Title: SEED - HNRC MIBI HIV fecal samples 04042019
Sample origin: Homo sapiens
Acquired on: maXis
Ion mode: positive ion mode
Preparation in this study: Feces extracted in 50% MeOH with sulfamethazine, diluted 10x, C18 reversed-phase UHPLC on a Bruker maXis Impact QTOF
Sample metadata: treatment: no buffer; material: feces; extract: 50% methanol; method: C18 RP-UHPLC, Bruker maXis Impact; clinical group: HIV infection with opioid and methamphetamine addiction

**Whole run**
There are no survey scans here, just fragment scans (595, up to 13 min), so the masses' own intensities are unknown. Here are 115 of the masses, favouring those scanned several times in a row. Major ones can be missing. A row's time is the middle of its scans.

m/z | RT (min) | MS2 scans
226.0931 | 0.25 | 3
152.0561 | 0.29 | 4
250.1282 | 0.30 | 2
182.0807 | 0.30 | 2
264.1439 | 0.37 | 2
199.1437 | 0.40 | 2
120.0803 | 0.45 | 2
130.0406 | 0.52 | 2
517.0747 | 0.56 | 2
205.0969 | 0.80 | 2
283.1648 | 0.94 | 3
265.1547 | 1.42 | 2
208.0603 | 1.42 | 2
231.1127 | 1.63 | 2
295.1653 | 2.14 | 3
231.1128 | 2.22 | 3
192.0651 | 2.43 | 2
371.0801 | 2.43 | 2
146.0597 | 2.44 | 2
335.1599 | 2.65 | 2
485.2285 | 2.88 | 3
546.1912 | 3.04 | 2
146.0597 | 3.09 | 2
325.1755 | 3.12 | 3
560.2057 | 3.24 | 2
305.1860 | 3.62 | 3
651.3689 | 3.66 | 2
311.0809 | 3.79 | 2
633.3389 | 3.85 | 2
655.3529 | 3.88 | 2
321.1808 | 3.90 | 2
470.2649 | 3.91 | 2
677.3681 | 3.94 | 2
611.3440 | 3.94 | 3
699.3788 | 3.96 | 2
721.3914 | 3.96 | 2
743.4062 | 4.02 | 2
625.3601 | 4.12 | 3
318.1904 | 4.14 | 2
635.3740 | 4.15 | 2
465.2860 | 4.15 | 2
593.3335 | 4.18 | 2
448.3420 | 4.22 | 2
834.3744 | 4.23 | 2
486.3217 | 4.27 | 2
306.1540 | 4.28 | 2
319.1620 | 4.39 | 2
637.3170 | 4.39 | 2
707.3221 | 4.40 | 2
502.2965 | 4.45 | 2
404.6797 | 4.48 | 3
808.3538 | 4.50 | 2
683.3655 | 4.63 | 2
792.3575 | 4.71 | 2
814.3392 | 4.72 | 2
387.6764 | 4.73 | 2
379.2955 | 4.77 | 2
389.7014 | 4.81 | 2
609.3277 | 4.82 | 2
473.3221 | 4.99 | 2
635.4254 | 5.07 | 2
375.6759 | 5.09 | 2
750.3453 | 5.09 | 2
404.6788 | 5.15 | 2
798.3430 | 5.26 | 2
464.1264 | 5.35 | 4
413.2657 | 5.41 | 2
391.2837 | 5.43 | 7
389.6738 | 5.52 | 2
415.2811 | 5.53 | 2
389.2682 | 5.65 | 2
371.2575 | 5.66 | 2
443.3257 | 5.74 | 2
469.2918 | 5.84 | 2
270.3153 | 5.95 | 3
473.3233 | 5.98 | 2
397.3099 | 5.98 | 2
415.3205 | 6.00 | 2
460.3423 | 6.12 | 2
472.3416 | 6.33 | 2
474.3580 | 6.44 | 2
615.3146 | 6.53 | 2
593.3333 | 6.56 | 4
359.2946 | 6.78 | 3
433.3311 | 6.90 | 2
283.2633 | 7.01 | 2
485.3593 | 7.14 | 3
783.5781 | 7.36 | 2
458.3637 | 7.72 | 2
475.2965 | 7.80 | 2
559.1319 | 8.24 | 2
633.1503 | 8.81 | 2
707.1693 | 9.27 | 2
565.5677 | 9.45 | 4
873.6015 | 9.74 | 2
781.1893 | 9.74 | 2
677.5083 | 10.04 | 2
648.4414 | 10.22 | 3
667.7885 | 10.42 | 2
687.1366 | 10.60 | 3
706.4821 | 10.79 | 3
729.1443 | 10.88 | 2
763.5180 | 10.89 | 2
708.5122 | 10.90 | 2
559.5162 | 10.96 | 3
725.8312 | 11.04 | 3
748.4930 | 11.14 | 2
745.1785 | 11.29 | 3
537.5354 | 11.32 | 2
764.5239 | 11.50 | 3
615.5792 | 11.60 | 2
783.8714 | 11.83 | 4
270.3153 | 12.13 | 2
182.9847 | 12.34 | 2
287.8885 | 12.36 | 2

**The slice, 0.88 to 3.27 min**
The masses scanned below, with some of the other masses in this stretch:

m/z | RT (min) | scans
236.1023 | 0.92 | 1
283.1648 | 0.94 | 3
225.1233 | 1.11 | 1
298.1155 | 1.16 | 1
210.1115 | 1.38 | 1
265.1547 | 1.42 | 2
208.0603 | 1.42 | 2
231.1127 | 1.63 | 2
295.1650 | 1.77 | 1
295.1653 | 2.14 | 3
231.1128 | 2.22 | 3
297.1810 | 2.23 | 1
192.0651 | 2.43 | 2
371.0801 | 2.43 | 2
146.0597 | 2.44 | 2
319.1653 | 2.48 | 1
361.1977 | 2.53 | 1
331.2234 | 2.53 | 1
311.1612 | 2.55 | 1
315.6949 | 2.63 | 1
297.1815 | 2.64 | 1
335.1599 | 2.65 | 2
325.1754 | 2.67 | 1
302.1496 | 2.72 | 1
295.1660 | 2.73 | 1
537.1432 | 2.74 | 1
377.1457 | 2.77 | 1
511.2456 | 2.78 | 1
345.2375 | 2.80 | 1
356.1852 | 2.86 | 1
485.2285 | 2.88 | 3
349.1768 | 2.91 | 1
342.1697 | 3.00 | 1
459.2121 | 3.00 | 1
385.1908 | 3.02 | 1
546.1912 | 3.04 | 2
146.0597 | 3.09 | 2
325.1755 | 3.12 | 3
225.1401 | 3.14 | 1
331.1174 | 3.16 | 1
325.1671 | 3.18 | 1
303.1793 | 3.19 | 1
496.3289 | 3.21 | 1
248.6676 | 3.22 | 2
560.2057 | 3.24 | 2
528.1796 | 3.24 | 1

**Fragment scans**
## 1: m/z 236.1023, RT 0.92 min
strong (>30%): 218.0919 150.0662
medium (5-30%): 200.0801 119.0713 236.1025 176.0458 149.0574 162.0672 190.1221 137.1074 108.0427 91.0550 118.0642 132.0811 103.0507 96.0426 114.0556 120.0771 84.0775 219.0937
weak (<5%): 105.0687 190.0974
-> Likely formula C11H13N3O3 ([M+H]+, ion C11H14N3O3+). Likely class: Carboxylic acids and derivatives.
Ranked candidates for C11H13N3O3 [M+H]+:
- O=C(O)CCCNc1nc2ccc(O)cc2[nH]1 (in silico) (0.18)
- something else (0.82)
Assigned peaks:
- m/z 103.0507 C3H7N2O2+
- m/z 105.0687 C8H9+
- m/z 118.0642 C8H8N+
- m/z 132.0811 C9H10N+
- m/z 137.1074 C8H13N2+
- m/z 149.0574 C7H7N3O+•
- m/z 150.0662 C7H8N3O+
- m/z 162.0672 C10H10O2+•
- m/z 176.0458 C10H8O3+•
- m/z 190.0974 C10H12N3O+
- m/z 200.0801 C11H10N3O+
- m/z 218.0919 C11H12N3O2+
- m/z 236.1025 C11H14N3O3+ (precursor)

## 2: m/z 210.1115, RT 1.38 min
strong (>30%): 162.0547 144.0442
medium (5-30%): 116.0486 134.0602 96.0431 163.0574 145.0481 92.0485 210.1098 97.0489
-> Composition C11H16NO3+; not identified further.
Assigned peaks:
- m/z 92.0485 C6H6N+
- m/z 96.0431 C5H6NO+
- m/z 116.0486 C8H6N+
- m/z 134.0602 C8H8NO+
- m/z 144.0442 C9H6NO+
- m/z 162.0547 C9H8NO2+
- m/z 210.1098 C11H16NO3+ (precursor)

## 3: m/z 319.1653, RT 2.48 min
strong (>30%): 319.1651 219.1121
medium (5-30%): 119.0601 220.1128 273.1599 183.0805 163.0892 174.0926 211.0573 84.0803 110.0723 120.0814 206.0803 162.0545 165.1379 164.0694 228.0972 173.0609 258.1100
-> Best ion formula, uncertain: C17H23N2O4+.
Assigned peaks:
- m/z 84.0803 C5H10N+
- m/z 119.0601 C7H7N2+
- m/z 162.0545 C9H8NO2+
- m/z 164.0694 C9H10NO2+
- m/z 165.1379 C10H17N2+
- m/z 183.0805 C13H11O+
- m/z 206.0803 C11H12NO3+
- m/z 219.1121 C12H15N2O2+
- m/z 273.1599 C16H21N2O2+
- m/z 319.1651 C17H23N2O4+ (precursor)

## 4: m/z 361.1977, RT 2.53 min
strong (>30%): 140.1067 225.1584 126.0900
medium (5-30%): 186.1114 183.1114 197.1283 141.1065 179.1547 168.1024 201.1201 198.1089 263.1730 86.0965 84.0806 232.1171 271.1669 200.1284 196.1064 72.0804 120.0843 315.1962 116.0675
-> Best ion formula, uncertain: C17H25N6O3+. This spectrum alone may not be enough to confirm it.
Ranked candidates for C17H24N6O3 [M+H]+:
- tryptophylarginine, NC(N)=NCCCC(NC(=O)C(N)Cc1c[nH]c2ccccc12)C(=O)O (0.35)
- N=C(N)NCCCC(N)C(=O)NC(Cc1c[nH]c2ccccc12)C(=O)O (0.06)
- something else (0.59)
Assigned peaks:
- m/z 72.0804 C4H10N+
- m/z 84.0806 C5H10N+
- m/z 86.0965 C5H12N+
- m/z 126.0900 C7H12NO+
- m/z 140.1067 C8H14NO+
- m/z 183.1114 C9H15N2O2+
- m/z 186.1114 C9H16NO3+
- m/z 196.1064 C9H14N3O2+
- m/z 197.1283 C10H17N2O2+
- m/z 200.1284 C10H18NO3+
- m/z 225.1584 C12H21N2O2+

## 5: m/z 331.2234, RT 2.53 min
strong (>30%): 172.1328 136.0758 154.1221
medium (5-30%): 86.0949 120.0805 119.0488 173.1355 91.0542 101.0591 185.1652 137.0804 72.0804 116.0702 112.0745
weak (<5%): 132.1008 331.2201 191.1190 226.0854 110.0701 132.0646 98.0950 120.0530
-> Likely formula C16H30N2O5 ([M+H]+, ion C16H31N2O5+). A better scan would help confirm this.
Assigned peaks:
- m/z 72.0804 C4H10N+
- m/z 91.0542 C7H7+
- m/z 101.0591 C5H9O2+
- m/z 112.0745 C6H10NO+
- m/z 116.0702 C5H10NO2+
- m/z 119.0488 C8H7O+
- m/z 120.0805 C8H10N+
- m/z 132.1008 C6H14NO2+
- m/z 136.0758 C8H10NO+
- m/z 154.1221 C9H16NO+
- m/z 172.1328 C9H18NO2+
- m/z 331.2201 C16H31N2O5+ (precursor)

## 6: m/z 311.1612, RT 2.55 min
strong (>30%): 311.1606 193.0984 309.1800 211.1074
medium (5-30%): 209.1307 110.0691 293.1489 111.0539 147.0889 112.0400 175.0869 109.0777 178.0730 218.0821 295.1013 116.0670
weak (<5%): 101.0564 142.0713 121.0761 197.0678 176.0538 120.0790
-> Losses from the precursor: H2O to 293.1489. Low-mass fragments fit 121.0761 C7H9N2+. Formula: undetermined. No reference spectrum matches.

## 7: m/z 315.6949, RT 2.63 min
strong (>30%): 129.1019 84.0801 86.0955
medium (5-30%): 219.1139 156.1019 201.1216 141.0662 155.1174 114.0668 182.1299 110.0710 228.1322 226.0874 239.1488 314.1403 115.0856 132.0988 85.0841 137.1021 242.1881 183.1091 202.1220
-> Low-mass fragments fit 115.0856 C5H11N2O+, 86.0955 C5H12N+, 84.0801 C5H10N+. Often a marker: 86.0955 (leucine or isoleucine immonium), 84.0801 (lysine or pipecolate immonium); isomers are possible. Formula: undetermined. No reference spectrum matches.

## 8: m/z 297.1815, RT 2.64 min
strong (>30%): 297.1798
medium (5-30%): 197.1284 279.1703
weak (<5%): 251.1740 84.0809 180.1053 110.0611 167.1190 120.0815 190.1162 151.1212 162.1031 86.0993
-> Best ion formula, uncertain: C15H25N2O4+. A better scan would help confirm this.
Assigned peaks:
- m/z 84.0809 C5H10N+
- m/z 162.1031 C11H14O+•
- m/z 197.1284 C10H17N2O2+
- m/z 251.1740 C14H23N2O2+
- m/z 279.1703 C15H23N2O3+
- m/z 297.1798 C15H25N2O4+ (precursor)

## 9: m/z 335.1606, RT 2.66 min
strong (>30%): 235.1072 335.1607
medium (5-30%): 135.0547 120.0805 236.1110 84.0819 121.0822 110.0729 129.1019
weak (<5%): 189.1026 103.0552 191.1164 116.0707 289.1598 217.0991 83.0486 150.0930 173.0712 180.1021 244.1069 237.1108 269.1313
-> Best ion formula, uncertain: C17H23N2O5+. A better scan would help confirm this.
Assigned peaks:
- m/z 120.0805 C8H10N+
- m/z 129.1019 C6H13N2O+
- m/z 135.0547 C7H7N2O+
- m/z 235.1072 C12H15N2O3+
- m/z 335.1607 C17H23N2O5+ (precursor)

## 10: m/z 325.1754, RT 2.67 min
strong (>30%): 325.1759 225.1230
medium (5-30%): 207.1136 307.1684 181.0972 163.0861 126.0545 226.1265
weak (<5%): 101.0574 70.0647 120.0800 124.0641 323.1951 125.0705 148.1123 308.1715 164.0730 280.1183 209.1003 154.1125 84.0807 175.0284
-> Likely formula C16H24N2O5 ([M+H]+, ion C16H25N2O5+). A better scan would help confirm this.
Assigned peaks:
- m/z 70.0647 C4H8N+
- m/z 84.0807 C5H10N+
- m/z 120.0800 C8H10N+
- m/z 125.0705 C6H9N2O+
- m/z 126.0545 C6H8NO2+
- m/z 148.1123 C10H14N+
- m/z 163.0861 C9H11N2O+
- m/z 181.0972 C9H13N2O2+
- m/z 225.1230 C11H17N2O3+
- m/z 325.1759 C16H25N2O5+ (precursor)

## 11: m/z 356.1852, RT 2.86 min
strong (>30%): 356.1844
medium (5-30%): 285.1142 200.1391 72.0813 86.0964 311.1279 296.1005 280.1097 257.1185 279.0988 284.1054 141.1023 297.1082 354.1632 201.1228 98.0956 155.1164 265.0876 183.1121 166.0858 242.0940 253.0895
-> Composition C21H26NO4+; not identified further.

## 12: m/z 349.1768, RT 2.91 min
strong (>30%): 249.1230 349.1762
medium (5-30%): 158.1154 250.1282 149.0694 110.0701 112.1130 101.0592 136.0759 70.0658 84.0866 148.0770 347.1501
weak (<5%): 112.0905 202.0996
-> Low-mass fragments fit 136.0759 C8H10NO+, 110.0701 C5H8N3+. Formula: undetermined. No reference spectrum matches.

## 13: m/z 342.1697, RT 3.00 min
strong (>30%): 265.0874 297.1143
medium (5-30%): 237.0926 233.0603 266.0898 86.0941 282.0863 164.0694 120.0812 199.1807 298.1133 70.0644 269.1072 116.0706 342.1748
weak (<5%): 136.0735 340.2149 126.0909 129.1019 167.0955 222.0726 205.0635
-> Composition C20H24NO4+; not identified further. A better scan would help confirm this.

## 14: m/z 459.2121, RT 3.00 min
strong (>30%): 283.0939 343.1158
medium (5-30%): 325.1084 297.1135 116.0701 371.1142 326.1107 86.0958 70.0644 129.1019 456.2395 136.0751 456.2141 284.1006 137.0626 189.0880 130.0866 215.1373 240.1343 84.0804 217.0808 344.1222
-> Low-mass fragments fit 136.0751 C8H10NO+, 129.1019 C6H13N2O+, 116.0701 C5H10NO2+, 86.0958 C5H12N+, 84.0804 C5H10N+, 70.0644 C4H8N+. Formula candidates: C24H31N2O7+ 0.31. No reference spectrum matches.

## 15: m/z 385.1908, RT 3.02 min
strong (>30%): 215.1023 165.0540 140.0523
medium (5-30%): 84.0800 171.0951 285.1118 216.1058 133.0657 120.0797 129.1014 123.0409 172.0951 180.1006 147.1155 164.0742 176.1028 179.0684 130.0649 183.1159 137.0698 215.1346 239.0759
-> Likely CC(C)c1nc(CN(C)C(=O)NC(CCN2CCOCC2)C(=O)O)cs1 (C17H28N4O4S, [M+H]+). Likely class: Carboxylic acids and derivatives.
Ranked candidates for C17H28N4O4S [M+H]+:
- CC(C)c1nc(CN(C)C(=O)NC(CCN2CCOCC2)C(=O)O)cs1 (0.70)
- something else (0.30)
Assigned peaks:
- m/z 84.0800 C5H10N+
- m/z 120.0797 C8H10N+
- m/z 129.1014 C6H13N2O+
- m/z 130.0649 C9H8N+
- m/z 137.0698 C7H9N2O+
- m/z 140.0523 C7H10NS+ (*Cc1csc(C(C)C)n1)
- m/z 147.1155 C11H15+
- m/z 164.0742 C6H14NO2S+
- m/z 165.0540 C9H9O3+
- m/z 171.0951 C8H15N2S+ (*N(C)Cc1csc(C(C)C)n1)
- m/z 176.1028 C6H14N3O3+
- m/z 180.1006 C10H14NO2+
- m/z 183.1159 C14H15+
- m/z 215.1023 C9H15N2O4+ (*C(=O)NC(CCN1CCOCC1)C(=O)O)
- m/z 239.0759 C9H11N4O4+
- m/z 285.1118 C12H19N3O3S+•

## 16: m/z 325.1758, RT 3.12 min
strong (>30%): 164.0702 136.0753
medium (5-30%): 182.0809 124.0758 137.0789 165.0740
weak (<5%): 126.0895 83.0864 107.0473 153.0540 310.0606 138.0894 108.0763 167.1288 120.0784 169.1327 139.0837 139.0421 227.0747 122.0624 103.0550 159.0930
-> Best ion formula, uncertain: C16H25N2O5+. This spectrum alone may not be enough to confirm it.
Assigned peaks:
- m/z 124.0758 C7H10NO+
- m/z 136.0753 C8H10NO+
- m/z 164.0702 C9H10NO2+
- m/z 182.0809 C9H12NO3+

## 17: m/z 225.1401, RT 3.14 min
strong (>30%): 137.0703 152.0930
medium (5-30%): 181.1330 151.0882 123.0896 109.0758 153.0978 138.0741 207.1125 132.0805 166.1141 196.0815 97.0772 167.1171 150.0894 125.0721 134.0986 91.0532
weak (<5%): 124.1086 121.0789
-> Low-mass fragments fit 132.0805 C9H10N+, 109.0758 C6H9N2+, 91.0532 C7H7+. Formula: undetermined. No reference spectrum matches.

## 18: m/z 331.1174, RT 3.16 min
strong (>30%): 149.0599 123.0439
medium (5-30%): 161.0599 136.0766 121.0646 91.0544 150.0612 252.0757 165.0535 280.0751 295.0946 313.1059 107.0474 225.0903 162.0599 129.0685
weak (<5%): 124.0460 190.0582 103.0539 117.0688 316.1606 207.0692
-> Likely formula C18H18O6 ([M+H]+, ion C18H19O6+). Likely class: Furanoid lignans.
Ranked candidates for C18H18O6 [M+H]+:
- 3,4-bis[(3,4-dihydroxyphenyl)methyl]oxolan-2-one, O=C1OCC(Cc2ccc(O)c(O)c2)C1Cc1ccc(O)c(O)c1 (0.13)
- O=C1OCC(Cc2cc(O)cc(O)c2)C1Cc1cc(O)cc(O)c1 (in silico) (0.06)
- something else (0.81)
Assigned peaks:
- m/z 91.0544 C7H7+
- m/z 103.0539 C8H7+
- m/z 117.0688 C9H9+
- m/z 121.0646 C8H9O+
- m/z 123.0439 C7H7O2+
- m/z 129.0685 C10H9+
- m/z 149.0599 C9H9O2+
- m/z 161.0599 C10H9O2+
- m/z 165.0535 C9H9O3+
- m/z 225.0903 C15H13O2+
- m/z 295.0946 C18H15O4+
- m/z 313.1059 C18H17O5+

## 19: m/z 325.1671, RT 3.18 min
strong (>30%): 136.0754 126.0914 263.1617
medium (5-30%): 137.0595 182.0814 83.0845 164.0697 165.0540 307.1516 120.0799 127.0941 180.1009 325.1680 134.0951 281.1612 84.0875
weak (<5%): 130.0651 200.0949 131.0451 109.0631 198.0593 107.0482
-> Low-mass fragments fit 136.0754 C8H10NO+, 134.0951 C9H12N+, 126.0914 C7H12NO+, 120.0799 C8H10N+, 83.0845 C6H11+. Often a marker: 136.0754 (tyrosine immonium); isomers are possible. Formula candidates: C18H21N4O2+ 0.35. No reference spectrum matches.

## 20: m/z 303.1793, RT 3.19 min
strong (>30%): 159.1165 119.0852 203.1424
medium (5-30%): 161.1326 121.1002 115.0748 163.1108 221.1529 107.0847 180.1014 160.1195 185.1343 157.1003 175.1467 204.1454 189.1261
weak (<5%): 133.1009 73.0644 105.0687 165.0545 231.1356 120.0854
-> Likely formula C15H26O6 ([M+H]+, ion C15H27O6+).
Assigned peaks:
- m/z 73.0644 C4H9O+
- m/z 105.0687 C8H9+
- m/z 107.0847 C8H11+
- m/z 115.0748 C6H11O2+
- m/z 119.0852 C9H11+
- m/z 121.1002 C9H13+
- m/z 133.1009 C10H13+
- m/z 157.1003 C12H13+
- m/z 159.1165 C12H15+
- m/z 161.1326 C12H17+
- m/z 163.1108 C11H15O+
- m/z 165.0545 C9H9O3+
- m/z 175.1467 C13H19+
- m/z 189.1261 C13H17O+
- m/z 203.1424 C14H19O+
- m/z 221.1529 C14H21O2+

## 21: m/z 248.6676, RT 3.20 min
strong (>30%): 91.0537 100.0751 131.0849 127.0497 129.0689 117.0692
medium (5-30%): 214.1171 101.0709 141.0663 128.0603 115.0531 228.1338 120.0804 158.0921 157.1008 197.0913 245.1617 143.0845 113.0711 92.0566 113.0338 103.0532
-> Formula: undetermined. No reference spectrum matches.

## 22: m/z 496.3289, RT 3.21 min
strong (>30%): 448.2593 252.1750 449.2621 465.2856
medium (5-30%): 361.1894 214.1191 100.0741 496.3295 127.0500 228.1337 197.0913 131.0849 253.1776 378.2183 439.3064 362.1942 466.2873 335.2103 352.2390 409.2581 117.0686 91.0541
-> Best ion formula, uncertain: C28H42N5O3+.

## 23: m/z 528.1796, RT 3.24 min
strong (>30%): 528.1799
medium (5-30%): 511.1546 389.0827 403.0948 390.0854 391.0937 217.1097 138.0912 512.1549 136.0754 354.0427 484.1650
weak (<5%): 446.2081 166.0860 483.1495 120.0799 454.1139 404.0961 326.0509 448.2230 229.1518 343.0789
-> Likely formula C29H26ClN5O3 ([M+H]+, ion C29H27ClN5O3+). A better scan would help confirm this.
Ranked candidates for C29H26ClN5O3 [M+H]+:
- C=CC(=O)N1C(C#Cc2cnccc2-c2[nH]c3c(c2Nc2cccc(Cl)c2OC)C(=O)NCC3)CC2CC21 (0.20)
- CC#CC(=O)N1CCCC1C#Cc1cnccc1-c1[nH]c2c(c1Nc1cccc(Cl)c1OC)C(=O)NCC2 (0.06)
- C=CC(=O)N1CC2CC2C1C#Cc1cnccc1-c1[nH]c2c(c1Nc1cccc(Cl)c1OC)C(=O)NCC2 (0.04)
- something else (0.70)
Assigned peaks:
- m/z 120.0799 C8H10N+
- m/z 136.0754 C8H10NO+
- m/z 138.0912 C8H12NO+
- m/z 166.0860 C9H12NO2+
- m/z 389.0827 C26H14ClN2+
- m/z 390.0854 C21H15ClN4O2+•
- m/z 391.0937 C21H16ClN4O2+
- m/z 403.0948 C22H16ClN4O2+
- m/z 446.2081 C29H26N4O+•
- m/z 484.1650 C28H25ClN4O2+•
- m/z 528.1799 C29H27ClN5O3+ (precursor)

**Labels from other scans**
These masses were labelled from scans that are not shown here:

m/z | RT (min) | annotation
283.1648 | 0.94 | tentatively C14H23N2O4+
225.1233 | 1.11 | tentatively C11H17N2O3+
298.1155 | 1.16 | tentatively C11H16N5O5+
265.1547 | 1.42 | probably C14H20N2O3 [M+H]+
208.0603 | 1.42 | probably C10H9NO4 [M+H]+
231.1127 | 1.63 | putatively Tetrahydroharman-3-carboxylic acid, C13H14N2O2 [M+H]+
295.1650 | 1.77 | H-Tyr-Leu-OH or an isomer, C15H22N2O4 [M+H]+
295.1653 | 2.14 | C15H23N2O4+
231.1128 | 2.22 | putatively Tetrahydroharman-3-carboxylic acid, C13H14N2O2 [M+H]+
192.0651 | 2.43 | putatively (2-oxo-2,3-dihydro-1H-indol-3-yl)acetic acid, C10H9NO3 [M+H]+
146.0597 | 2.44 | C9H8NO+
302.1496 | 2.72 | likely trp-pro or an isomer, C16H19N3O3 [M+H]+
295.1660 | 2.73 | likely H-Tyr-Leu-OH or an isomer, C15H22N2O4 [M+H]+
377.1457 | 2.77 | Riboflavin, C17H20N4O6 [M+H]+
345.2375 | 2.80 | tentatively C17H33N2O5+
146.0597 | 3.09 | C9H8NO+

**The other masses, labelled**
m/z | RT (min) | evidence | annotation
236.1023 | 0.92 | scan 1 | probably C11H13N3O3 [M+H]+
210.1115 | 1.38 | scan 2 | C11H16NO3+
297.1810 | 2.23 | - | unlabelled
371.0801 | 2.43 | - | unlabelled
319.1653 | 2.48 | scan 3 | tentatively C17H23N2O4+
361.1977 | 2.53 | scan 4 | tentatively C17H25N6O3+
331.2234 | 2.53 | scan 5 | probably C16H30N2O5 [M+H]+
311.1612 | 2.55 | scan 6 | unlabelled
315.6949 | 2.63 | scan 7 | unlabelled
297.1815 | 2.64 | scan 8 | tentatively C15H25N2O4+
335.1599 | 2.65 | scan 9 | tentatively C17H23N2O5+
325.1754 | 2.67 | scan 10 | probably C16H24N2O5 [M+H]+
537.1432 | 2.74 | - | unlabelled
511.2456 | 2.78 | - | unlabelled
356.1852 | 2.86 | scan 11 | probably C21H26NO4+
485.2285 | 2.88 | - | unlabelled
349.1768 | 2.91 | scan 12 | unlabelled
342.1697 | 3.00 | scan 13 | probably C20H24NO4+
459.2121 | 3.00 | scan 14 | unlabelled
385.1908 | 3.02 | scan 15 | likely CC(C)c1nc(CN(C)C(=O)NC(CCN2CCOCC2)C(=O)O)cs1, C17H28N4O4S [M+H]+
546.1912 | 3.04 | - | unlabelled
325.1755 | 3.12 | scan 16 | tentatively C16H25N2O5+
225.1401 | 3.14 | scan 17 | unlabelled
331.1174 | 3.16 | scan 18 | probably C18H18O6 [M+H]+
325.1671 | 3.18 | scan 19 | unlabelled
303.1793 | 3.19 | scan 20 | probably C15H26O6 [M+H]+
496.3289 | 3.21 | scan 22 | tentatively C28H42N5O3+
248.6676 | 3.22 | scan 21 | unlabelled
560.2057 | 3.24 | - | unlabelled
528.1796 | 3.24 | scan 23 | probably C29H26ClN5O3 [M+H]+